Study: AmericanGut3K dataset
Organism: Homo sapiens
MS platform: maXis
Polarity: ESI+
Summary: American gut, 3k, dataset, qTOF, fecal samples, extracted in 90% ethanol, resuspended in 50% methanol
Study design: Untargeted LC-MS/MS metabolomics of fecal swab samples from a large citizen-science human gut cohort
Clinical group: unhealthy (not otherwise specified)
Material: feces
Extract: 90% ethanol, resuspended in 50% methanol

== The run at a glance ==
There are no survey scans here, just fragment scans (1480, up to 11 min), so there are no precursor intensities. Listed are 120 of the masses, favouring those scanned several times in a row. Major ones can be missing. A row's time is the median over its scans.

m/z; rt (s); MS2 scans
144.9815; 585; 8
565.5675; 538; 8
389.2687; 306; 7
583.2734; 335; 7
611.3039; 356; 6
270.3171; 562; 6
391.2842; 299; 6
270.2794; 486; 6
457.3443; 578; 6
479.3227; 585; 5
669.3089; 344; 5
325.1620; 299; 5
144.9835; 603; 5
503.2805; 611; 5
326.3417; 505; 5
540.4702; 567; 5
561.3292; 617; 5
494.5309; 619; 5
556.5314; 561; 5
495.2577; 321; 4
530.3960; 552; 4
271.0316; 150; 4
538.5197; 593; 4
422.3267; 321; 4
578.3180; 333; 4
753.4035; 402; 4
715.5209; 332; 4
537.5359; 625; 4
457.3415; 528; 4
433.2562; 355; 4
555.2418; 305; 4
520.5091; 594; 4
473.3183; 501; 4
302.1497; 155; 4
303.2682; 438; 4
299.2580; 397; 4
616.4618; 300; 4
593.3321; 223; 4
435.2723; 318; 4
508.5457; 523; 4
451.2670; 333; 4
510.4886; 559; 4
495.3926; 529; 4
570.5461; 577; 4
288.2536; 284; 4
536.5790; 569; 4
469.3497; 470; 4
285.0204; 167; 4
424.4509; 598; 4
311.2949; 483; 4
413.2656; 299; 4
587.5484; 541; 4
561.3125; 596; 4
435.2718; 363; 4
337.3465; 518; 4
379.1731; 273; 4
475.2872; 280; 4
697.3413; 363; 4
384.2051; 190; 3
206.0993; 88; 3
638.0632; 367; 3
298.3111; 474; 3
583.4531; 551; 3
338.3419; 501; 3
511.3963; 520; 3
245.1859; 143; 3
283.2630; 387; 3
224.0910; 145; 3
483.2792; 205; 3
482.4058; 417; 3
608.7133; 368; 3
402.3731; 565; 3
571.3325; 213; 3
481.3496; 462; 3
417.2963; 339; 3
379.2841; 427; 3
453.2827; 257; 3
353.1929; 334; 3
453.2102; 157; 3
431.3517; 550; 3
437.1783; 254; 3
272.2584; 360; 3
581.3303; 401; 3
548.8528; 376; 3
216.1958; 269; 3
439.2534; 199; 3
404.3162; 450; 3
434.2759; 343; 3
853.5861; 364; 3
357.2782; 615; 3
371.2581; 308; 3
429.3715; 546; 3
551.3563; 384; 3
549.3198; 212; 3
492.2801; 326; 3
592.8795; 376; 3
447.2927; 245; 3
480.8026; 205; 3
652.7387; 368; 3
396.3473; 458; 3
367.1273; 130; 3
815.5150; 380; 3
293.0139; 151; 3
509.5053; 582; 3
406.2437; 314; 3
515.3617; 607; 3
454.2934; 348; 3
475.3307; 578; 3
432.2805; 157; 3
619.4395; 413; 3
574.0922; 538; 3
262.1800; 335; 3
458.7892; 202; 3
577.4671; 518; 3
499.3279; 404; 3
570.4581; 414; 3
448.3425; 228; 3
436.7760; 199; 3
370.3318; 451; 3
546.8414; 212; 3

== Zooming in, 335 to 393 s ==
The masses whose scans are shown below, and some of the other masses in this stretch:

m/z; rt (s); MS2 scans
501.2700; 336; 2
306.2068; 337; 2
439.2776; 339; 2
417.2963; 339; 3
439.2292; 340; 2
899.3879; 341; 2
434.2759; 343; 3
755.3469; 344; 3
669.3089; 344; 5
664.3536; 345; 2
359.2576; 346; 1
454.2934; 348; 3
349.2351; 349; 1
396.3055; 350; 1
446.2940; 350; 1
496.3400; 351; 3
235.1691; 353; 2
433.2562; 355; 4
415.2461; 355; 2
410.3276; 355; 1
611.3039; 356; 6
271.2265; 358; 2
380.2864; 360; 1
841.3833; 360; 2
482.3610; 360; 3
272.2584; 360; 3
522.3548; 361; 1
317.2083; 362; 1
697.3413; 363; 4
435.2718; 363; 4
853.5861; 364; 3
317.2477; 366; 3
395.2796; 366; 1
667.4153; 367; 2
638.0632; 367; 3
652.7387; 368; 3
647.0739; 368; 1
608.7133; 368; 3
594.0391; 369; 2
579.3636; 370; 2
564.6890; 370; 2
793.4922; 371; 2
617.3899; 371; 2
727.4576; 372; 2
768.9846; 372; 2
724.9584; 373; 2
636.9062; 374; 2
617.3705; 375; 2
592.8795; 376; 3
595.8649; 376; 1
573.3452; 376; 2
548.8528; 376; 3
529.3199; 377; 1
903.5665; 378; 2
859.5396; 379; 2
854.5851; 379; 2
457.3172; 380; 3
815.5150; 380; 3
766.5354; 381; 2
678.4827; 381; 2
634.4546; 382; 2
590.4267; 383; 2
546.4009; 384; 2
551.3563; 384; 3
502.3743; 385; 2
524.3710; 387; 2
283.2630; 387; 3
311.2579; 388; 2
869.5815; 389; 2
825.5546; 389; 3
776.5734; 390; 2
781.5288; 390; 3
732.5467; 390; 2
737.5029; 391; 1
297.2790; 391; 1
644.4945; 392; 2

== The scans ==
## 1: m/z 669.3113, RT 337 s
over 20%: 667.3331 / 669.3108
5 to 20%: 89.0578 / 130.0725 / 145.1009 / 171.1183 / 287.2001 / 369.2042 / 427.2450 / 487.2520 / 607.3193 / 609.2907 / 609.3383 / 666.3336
Best ion formula, uncertain: C31H50NaO14+. A better scan would help confirm this.

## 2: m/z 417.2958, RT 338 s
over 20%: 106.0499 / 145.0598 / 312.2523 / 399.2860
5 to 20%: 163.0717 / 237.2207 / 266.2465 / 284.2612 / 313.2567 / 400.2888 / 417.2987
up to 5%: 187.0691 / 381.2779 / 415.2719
Ion C21H41N2O6+, likely [M+H]+ of C21H40N2O6; structure open. (p = 0.97). Likely class: Carboxylic acids and derivatives.
Chance of each structure for C21H40N2O6 [M+H]+:
- CCCCCCCCCCCCCC(O)CC(=O)NCC(=O)NC(CO)C(=O)O (in silico), p=0.20
- CC(C)CCCCCCCCCCC(O)CC(=O)NCC(=O)NC(CO)C(=O)O (in silico), p=0.04
- something else, p=0.76
Peak assignments:
- m/z 417.2987 C21H41N2O6+ precursor
- m/z 399.2860 C21H39N2O5+
- m/z 312.2523 C18H34NO3+
- m/z 266.2465 C17H32NO+
- m/z 237.2207 C16H29O+
- m/z 163.0717 C5H11N2O4+
- m/z 145.0598 C5H9N2O3+
- m/z 106.0499 C3H8NO3+

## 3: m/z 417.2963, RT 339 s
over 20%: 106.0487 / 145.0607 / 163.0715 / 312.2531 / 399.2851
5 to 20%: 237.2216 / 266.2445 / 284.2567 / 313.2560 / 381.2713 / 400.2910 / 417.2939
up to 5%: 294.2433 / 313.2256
Ion C21H41N2O6+, likely [M+H]+ of C21H40N2O6; structure open. (p = 0.97). Likely class: Carboxylic acids and derivatives.
Chance of each structure for C21H40N2O6 [M+H]+:
- CCCCCCCCCCCCCC(O)CC(=O)NCC(=O)NC(CO)C(=O)O (in silico), p=0.20
- CC(C)CCCCCCCCCCC(O)CC(=O)NCC(=O)NC(CO)C(=O)O (in silico), p=0.04
- something else, p=0.76
Peak assignments:
- m/z 417.2939 C21H41N2O6+ precursor
- m/z 399.2851 C21H39N2O5+
- m/z 313.2256 C20H29N2O+
- m/z 312.2531 C18H34NO3+
- m/z 294.2433 C18H32NO2+
- m/z 284.2567 C17H34NO2+
- m/z 237.2216 C16H29O+
- m/z 163.0715 C5H11N2O4+
- m/z 145.0607 C5H9N2O3+
- m/z 106.0487 C3H8NO3+

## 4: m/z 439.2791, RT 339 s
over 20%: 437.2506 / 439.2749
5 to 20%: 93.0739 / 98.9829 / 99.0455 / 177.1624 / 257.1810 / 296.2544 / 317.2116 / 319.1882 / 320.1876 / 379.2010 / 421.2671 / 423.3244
Appears at about the same time as scan 2, and together they fit one molecule, C21H40N2O6, as [M+H]+ there and [M+Na]+ here. That would make the ion C21H40N2NaO6+.

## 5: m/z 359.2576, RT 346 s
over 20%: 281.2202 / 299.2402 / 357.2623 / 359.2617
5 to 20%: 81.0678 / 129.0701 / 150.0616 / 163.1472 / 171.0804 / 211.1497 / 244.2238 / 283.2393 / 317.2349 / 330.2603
Best ion formula, uncertain: C23H35O3+. Some main peaks are unassigned, so the spectrum may be mixed.

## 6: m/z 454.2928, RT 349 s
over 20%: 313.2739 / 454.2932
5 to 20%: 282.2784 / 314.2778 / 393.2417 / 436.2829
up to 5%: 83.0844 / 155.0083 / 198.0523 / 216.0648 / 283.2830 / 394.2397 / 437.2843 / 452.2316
Fragments are those of a lysophosphatidylethanolamine. Mass fits LPE 16:0, C21H44NO7P, as [M+H]+.
Peak assignments:
- m/z 454.2932 C21H45NO7P+ precursor
- m/z 436.2829 C21H43NO6P+
- m/z 393.2417 C19H38O6P+
- m/z 313.2739 C19H37O3+
- m/z 282.2784 C18H36NO+

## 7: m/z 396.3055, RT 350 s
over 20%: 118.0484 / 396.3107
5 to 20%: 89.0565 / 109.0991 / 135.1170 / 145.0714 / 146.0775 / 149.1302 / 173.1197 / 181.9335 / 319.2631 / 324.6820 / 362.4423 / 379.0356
Low-mass fragments fit 135.1170 C10H15+.

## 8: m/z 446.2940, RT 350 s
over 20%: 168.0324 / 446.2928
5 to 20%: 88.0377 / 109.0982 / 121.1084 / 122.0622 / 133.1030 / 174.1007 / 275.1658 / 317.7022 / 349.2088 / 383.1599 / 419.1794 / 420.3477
Best ion formula, uncertain: C23H44NO5S+. A better scan would help confirm this.

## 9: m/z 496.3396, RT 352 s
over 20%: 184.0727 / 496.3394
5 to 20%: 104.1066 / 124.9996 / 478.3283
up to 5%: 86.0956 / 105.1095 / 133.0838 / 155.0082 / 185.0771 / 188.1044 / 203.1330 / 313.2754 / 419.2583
lysophosphatidylcholine; LPC 16:0; C24H50NO7P; [M+H]+.
Peak assignments:
- m/z 496.3394 C24H51NO7P+ precursor
- m/z 478.3283 C24H49NO6P+
- m/z 184.0727 C5H15NO4P+
- m/z 124.9996 C2H6O4P+
- m/z 104.1066 C5H14NO+

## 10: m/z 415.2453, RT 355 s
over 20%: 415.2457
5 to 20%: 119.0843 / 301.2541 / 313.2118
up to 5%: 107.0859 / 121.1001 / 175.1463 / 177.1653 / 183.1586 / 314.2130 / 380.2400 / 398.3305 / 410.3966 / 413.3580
Best ion formula, uncertain: C25H35O5+. A better scan would help confirm this.

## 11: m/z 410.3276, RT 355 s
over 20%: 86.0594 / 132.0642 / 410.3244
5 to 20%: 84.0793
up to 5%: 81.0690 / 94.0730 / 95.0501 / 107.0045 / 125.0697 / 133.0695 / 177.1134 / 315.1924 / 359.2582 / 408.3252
Best ion formula, uncertain: C24H44NO4+. A better scan would help confirm this. (p = 0.79).
Peak assignments:
- m/z 410.3244 C24H44NO4+ precursor
- m/z 132.0642 C5H10NO3+
- m/z 86.0594 C4H8NO+

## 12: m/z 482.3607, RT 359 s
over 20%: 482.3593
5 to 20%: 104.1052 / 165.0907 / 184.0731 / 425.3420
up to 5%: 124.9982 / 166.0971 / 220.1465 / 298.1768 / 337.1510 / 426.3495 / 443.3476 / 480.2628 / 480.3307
Composition C24H53NO6P+; not identified further. A better scan would help confirm this.

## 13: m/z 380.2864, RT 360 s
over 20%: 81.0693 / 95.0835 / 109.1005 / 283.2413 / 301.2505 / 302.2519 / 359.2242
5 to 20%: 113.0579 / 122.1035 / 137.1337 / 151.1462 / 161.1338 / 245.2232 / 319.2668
Low-mass fragments fit 109.1005 C8H13+, 81.0693 C6H9+.

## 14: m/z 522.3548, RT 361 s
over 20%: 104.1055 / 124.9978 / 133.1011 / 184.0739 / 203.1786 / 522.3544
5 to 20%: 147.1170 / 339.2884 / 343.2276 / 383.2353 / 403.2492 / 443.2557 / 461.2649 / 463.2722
Fragments are those of a lysophosphatidylcholine. Mass fits LPC 18:1, C26H52NO7P, as [M+H]+. The chain is known only by its carbons and double bonds.
Peak assignments:
- m/z 522.3544 C26H53NO7P+ precursor
- m/z 339.2884 C21H39O3+
- m/z 203.1786 C15H23+
- m/z 184.0739 C5H15NO4P+
- m/z 147.1170 C11H15+
- m/z 133.1011 C10H13+

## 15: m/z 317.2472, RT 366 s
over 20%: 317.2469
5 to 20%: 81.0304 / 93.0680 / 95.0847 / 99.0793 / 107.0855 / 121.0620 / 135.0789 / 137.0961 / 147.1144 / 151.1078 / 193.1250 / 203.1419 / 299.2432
Composition C21H33O2+; not identified further.

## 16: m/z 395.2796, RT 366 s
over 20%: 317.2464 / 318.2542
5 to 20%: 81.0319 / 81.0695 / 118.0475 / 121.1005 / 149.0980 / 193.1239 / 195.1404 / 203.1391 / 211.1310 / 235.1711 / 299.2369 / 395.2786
Best ion formula, uncertain: C23H39O5+. (p = 0.86).
Peak assignments:
- m/z 395.2786 C23H39O5+ precursor
- m/z 318.2542 C21H34O2+•
- m/z 317.2464 C21H33O2+
- m/z 299.2369 C21H31O+
- m/z 121.1005 C9H13+
- m/z 81.0695 C6H9+

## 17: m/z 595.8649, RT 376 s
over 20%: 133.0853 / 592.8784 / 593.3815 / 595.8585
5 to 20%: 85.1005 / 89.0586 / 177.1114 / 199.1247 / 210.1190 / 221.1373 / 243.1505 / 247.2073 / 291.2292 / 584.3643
Low-mass fragments fit 89.0586 C4H9O2+, 85.1005 C6H13+.

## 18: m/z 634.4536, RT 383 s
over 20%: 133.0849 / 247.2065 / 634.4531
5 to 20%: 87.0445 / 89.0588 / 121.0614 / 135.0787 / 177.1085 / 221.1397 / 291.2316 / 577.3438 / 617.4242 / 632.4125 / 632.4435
Composition C33H64NO10+; not identified further. (p = 1.00).
Peak assignments:
- m/z 634.4531 C33H64NO10+ precursor
- m/z 617.4242 C33H61O10+
- m/z 291.2316 C19H31O2+
- m/z 247.2065 C17H27O+
- m/z 221.1397 C13H19NO2+•
- m/z 133.0849 C6H13O3+
- m/z 89.0588 C4H9O2+
- m/z 87.0445 C4H7O2+

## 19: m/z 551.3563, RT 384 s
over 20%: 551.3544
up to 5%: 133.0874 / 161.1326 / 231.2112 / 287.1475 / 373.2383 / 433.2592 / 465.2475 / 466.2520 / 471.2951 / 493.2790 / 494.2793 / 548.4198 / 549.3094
Ion C29H52NaO8+, likely [M+Na]+ of C29H52O8; structure open. This ion alone may not settle the call. (p = 0.77).
Peak assignments:
- m/z 551.3544 C29H52NaO8+ precursor
- m/z 493.2790 C25H42NaO8+
- m/z 471.2951 C25H43O8+
- m/z 466.2520 C23H39NaO8+•
- m/z 465.2475 C23H38NaO8+
- m/z 231.2112 C17H27+
- m/z 161.1326 C12H17+

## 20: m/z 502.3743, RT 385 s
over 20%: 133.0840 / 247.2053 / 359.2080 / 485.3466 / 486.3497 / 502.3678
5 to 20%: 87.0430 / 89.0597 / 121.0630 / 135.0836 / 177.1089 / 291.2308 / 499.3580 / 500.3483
Best ion formula, uncertain: C27H52NO7+. A better scan would help confirm this. (p = 0.82).
Chance of each structure for C27H48O7 [M+NH4]+:
- CCCCCCCCCc1ccc(OCCOCCOCCOCCOCCOCCO)cc1, p=0.27
- CCCCCCCCCc1ccccc1OCCOCCOCCOCCOCCOCCO, p=0.21
- something else, p=0.52
Peak assignments:
- m/z 502.3678 C27H52NO7+ precursor
- m/z 485.3466 C27H49O7+
- m/z 359.2080 C18H31O7+
- m/z 247.2053 C17H27O+
- m/z 87.0430 C4H7O2+

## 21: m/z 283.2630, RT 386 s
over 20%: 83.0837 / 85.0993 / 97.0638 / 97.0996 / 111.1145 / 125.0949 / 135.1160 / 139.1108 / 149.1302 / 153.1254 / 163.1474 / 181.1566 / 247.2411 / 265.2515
Composition C18H35O2+; not identified further. A better scan would help confirm this. Some main peaks are unassigned, so the spectrum may be mixed.

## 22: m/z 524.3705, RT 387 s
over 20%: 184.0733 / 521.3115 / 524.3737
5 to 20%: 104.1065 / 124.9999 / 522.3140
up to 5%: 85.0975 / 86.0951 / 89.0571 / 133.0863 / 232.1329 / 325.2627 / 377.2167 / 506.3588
lysophosphatidylcholine; LPC 18:0; C26H54NO7P; [M+H]+.
Peak assignments:
- m/z 524.3737 C26H55NO7P+ precursor
- m/z 232.1329 C14H18NO2+
- m/z 184.0733 C5H15NO4P+
- m/z 124.9999 C2H6O4P+
- m/z 104.1065 C5H14NO+

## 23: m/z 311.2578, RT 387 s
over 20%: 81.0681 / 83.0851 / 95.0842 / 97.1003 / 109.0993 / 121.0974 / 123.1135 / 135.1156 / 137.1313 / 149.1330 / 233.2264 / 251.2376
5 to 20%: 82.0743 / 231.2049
Composition C19H35O3+; not identified further. A better scan would help confirm this.

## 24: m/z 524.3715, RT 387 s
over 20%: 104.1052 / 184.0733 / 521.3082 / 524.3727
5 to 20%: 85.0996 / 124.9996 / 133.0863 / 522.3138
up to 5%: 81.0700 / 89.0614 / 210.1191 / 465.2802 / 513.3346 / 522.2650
Composition C26H55NO7P+; not identified further. (p = 0.98). Likely class: Glycerophospholipids. A better scan would help confirm this.
Peak assignments:
- m/z 524.3727 C26H55NO7P+ precursor
- m/z 184.0733 C5H15NO4P+
- m/z 124.9996 C2H6O4P+
- m/z 81.0700 C6H9+

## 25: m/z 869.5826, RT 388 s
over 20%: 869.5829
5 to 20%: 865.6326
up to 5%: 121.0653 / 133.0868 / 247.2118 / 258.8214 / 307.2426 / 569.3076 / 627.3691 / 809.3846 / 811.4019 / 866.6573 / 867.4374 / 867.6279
Best ion formula, uncertain: C42H86NaO16+. This ion alone may not settle the call.

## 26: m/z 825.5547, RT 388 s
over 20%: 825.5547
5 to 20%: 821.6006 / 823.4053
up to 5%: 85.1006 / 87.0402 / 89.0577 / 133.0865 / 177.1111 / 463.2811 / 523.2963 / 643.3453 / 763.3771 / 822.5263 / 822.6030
Best ion formula, uncertain: C40H82NaO15+. This ion alone may not settle the call.

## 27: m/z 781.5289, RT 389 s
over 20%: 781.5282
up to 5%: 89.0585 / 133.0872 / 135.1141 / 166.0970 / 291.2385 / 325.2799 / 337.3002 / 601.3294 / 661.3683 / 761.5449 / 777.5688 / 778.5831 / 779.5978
Best ion formula, uncertain: C38H78NaO14+. This ion alone may not settle the call.

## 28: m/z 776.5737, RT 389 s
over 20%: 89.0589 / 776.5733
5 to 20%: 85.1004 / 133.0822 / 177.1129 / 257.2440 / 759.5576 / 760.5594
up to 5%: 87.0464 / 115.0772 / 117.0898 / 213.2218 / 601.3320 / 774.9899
Ion C38H82NO14+, likely [M+NH4]+ of C38H78O14; structure open.

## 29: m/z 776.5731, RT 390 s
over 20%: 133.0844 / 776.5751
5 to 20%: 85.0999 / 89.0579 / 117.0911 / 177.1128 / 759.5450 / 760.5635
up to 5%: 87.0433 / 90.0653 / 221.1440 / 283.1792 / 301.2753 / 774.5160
Best ion formula, uncertain: C38H82NO14+. A better scan would help confirm this.

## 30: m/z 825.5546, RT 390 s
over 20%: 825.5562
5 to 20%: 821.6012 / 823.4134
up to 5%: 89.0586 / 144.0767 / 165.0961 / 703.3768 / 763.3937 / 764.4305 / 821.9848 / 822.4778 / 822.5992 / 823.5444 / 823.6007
Best ion formula, uncertain: C40H82NaO15+. This ion alone may not settle the call.

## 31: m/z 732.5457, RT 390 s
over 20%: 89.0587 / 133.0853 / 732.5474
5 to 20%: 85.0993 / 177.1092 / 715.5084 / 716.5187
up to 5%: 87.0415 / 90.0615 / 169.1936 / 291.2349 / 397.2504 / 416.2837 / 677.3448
Ion C36H78NO13+, likely [M+NH4]+ of C36H74O13; structure open. (p = 0.75). Likely class: Organooxygen compounds.
Chance of each structure for C36H74O13 [M+NH4]+:
- CCCCCCCCCCCCOCCOCCOCCOCCOCCOCCOCCOCCOCCOCCOCCOCCO, p=0.38
- something else, p=0.62
Peak assignments:
- m/z 732.5474 C36H78NO13+ precursor
- m/z 169.1936 C12H25+
- m/z 133.0853 C6H13O3+
- m/z 89.0587 C4H9O2+

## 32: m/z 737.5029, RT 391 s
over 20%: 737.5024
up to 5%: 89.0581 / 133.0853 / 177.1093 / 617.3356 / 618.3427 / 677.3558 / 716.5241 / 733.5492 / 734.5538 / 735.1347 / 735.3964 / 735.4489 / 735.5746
Elutes with scan 31, and together they fit one molecule, C36H74O13, as [M+NH4]+ there and [M+Na]+ here. So this ion is probably C36H74NaO13+.

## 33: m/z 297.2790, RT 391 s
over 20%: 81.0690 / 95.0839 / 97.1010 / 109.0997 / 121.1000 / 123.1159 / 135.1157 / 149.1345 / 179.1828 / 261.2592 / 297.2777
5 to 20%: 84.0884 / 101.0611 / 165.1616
Composition C19H37O2+; not identified further. A better scan would help confirm this.

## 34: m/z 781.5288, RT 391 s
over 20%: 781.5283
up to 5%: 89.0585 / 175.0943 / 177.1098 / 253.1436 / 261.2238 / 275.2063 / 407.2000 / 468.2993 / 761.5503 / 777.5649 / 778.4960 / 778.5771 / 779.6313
Appears at about the same time as scan 28, and the two masses fit one molecule, C38H78O14, as [M+NH4]+ there and [M+Na]+ here. The ion is then C38H78NaO14+.

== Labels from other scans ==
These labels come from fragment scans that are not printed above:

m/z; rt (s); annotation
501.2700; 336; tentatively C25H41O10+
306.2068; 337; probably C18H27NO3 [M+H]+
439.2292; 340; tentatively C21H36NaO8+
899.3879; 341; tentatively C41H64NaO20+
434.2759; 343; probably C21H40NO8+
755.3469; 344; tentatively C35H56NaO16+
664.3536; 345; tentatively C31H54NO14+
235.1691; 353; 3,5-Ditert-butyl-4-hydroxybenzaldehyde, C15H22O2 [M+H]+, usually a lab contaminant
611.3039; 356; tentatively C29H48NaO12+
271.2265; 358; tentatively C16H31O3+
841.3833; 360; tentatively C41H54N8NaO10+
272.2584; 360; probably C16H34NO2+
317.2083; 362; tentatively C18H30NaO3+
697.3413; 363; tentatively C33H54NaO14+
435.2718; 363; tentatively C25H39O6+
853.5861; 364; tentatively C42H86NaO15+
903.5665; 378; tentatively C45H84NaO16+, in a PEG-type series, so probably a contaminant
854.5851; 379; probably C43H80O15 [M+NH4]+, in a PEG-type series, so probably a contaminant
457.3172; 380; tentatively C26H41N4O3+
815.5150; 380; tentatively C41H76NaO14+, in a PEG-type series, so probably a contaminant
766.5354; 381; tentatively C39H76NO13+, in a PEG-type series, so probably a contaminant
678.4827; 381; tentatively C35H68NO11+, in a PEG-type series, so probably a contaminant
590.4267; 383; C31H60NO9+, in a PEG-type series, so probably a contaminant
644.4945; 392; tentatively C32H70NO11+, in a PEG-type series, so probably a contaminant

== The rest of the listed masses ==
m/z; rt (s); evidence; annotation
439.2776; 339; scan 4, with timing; probably [M+Na]+ of the molecule that gives 417.2963 (C21H40N2O6)
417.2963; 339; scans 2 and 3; probably C21H40N2O6 [M+H]+
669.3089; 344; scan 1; tentatively C31H50NaO14+
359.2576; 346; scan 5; tentatively C23H35O3+ (the spectrum may be mixed)
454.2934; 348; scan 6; LPE 16:0, C21H44NO7P [M+H]+
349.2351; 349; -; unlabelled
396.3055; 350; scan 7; unlabelled
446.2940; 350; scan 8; tentatively C23H44NO5S+
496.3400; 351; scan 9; LPC 16:0, C24H50NO7P [M+H]+
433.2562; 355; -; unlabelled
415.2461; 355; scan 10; tentatively C25H35O5+
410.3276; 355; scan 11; tentatively C24H44NO4+
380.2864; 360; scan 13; unlabelled
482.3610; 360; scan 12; probably C24H53NO6P+
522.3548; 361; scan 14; LPC 18:1, C26H52NO7P [M+H]+
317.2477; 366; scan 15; probably C21H33O2+
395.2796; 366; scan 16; tentatively C23H39O5+
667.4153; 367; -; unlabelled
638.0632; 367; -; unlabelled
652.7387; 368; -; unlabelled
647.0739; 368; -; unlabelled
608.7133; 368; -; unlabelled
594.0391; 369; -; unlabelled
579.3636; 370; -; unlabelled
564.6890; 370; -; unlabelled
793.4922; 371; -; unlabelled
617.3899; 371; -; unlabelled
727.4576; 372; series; probably a PEG-type polymer or detergent, in a series 44.026 Da apart in neutral mass
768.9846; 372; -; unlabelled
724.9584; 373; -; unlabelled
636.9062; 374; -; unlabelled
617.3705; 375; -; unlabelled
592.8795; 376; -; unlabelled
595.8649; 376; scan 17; unlabelled
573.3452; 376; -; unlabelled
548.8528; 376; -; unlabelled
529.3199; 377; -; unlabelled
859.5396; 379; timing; probably [M+Na]+ of the molecule that gives 854.5851 (C43H80O15), in a PEG-type series, so probably a contaminant
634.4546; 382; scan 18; C33H64NO10+, in a PEG-type series, so probably a contaminant
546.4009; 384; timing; probably [M+NH4]+ of the molecule that gives 551.3563 (C29H52O8)
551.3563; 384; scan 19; probably C29H52O8 [M+Na]+
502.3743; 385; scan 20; tentatively C27H52NO7+, in a PEG-type series, so probably a contaminant
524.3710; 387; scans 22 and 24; LPC 18:0, C26H54NO7P [M+H]+
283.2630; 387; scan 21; probably C18H35O2+ (the spectrum may be mixed)
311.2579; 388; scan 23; probably C19H35O3+
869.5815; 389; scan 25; tentatively C42H86NaO16+, in a PEG-type series, so probably a contaminant
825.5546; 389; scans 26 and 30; tentatively C40H82NaO15+, in a PEG-type series, so probably a contaminant
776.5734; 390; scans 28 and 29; probably C38H78O14 [M+NH4]+, in a PEG-type series, so probably a contaminant
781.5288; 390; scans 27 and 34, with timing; probably [M+Na]+ of the molecule that gives 776.5734 (C38H78O14), in a PEG-type series, so probably a contaminant
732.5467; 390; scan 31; probably C36H74O13 [M+NH4]+, in a PEG-type series, so probably a contaminant
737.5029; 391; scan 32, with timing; probably [M+Na]+ of the molecule that gives 732.5467 (C36H74O13), in a PEG-type series, so probably a contaminant
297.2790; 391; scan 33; probably C19H37O2+

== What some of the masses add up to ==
- At 339 s, 2 masses probably come from one molecule, C21H40N2O6: 417.2963 [M+H]+ and 439.2776 [M+Na]+.
- At 379 s, 2 masses probably come from one molecule, C43H80O15, in a PEG-type series, so probably a contaminant: 854.5851 [M+NH4]+ and 859.5396 [M+Na]+.
- At 384 s, 2 masses probably come from one molecule, C29H52O8: 551.3563 [M+Na]+ and 546.4009 [M+NH4]+.
- At 390 s, 2 masses probably come from one molecule, C38H78O14, in a PEG-type series, so probably a contaminant: 776.5734 [M+NH4]+ and 781.5288 [M+Na]+.
- At 390 s, 2 masses probably come from one molecule, C36H74O13, in a PEG-type series, so probably a contaminant: 732.5467 [M+NH4]+ and 737.5029 [M+Na]+.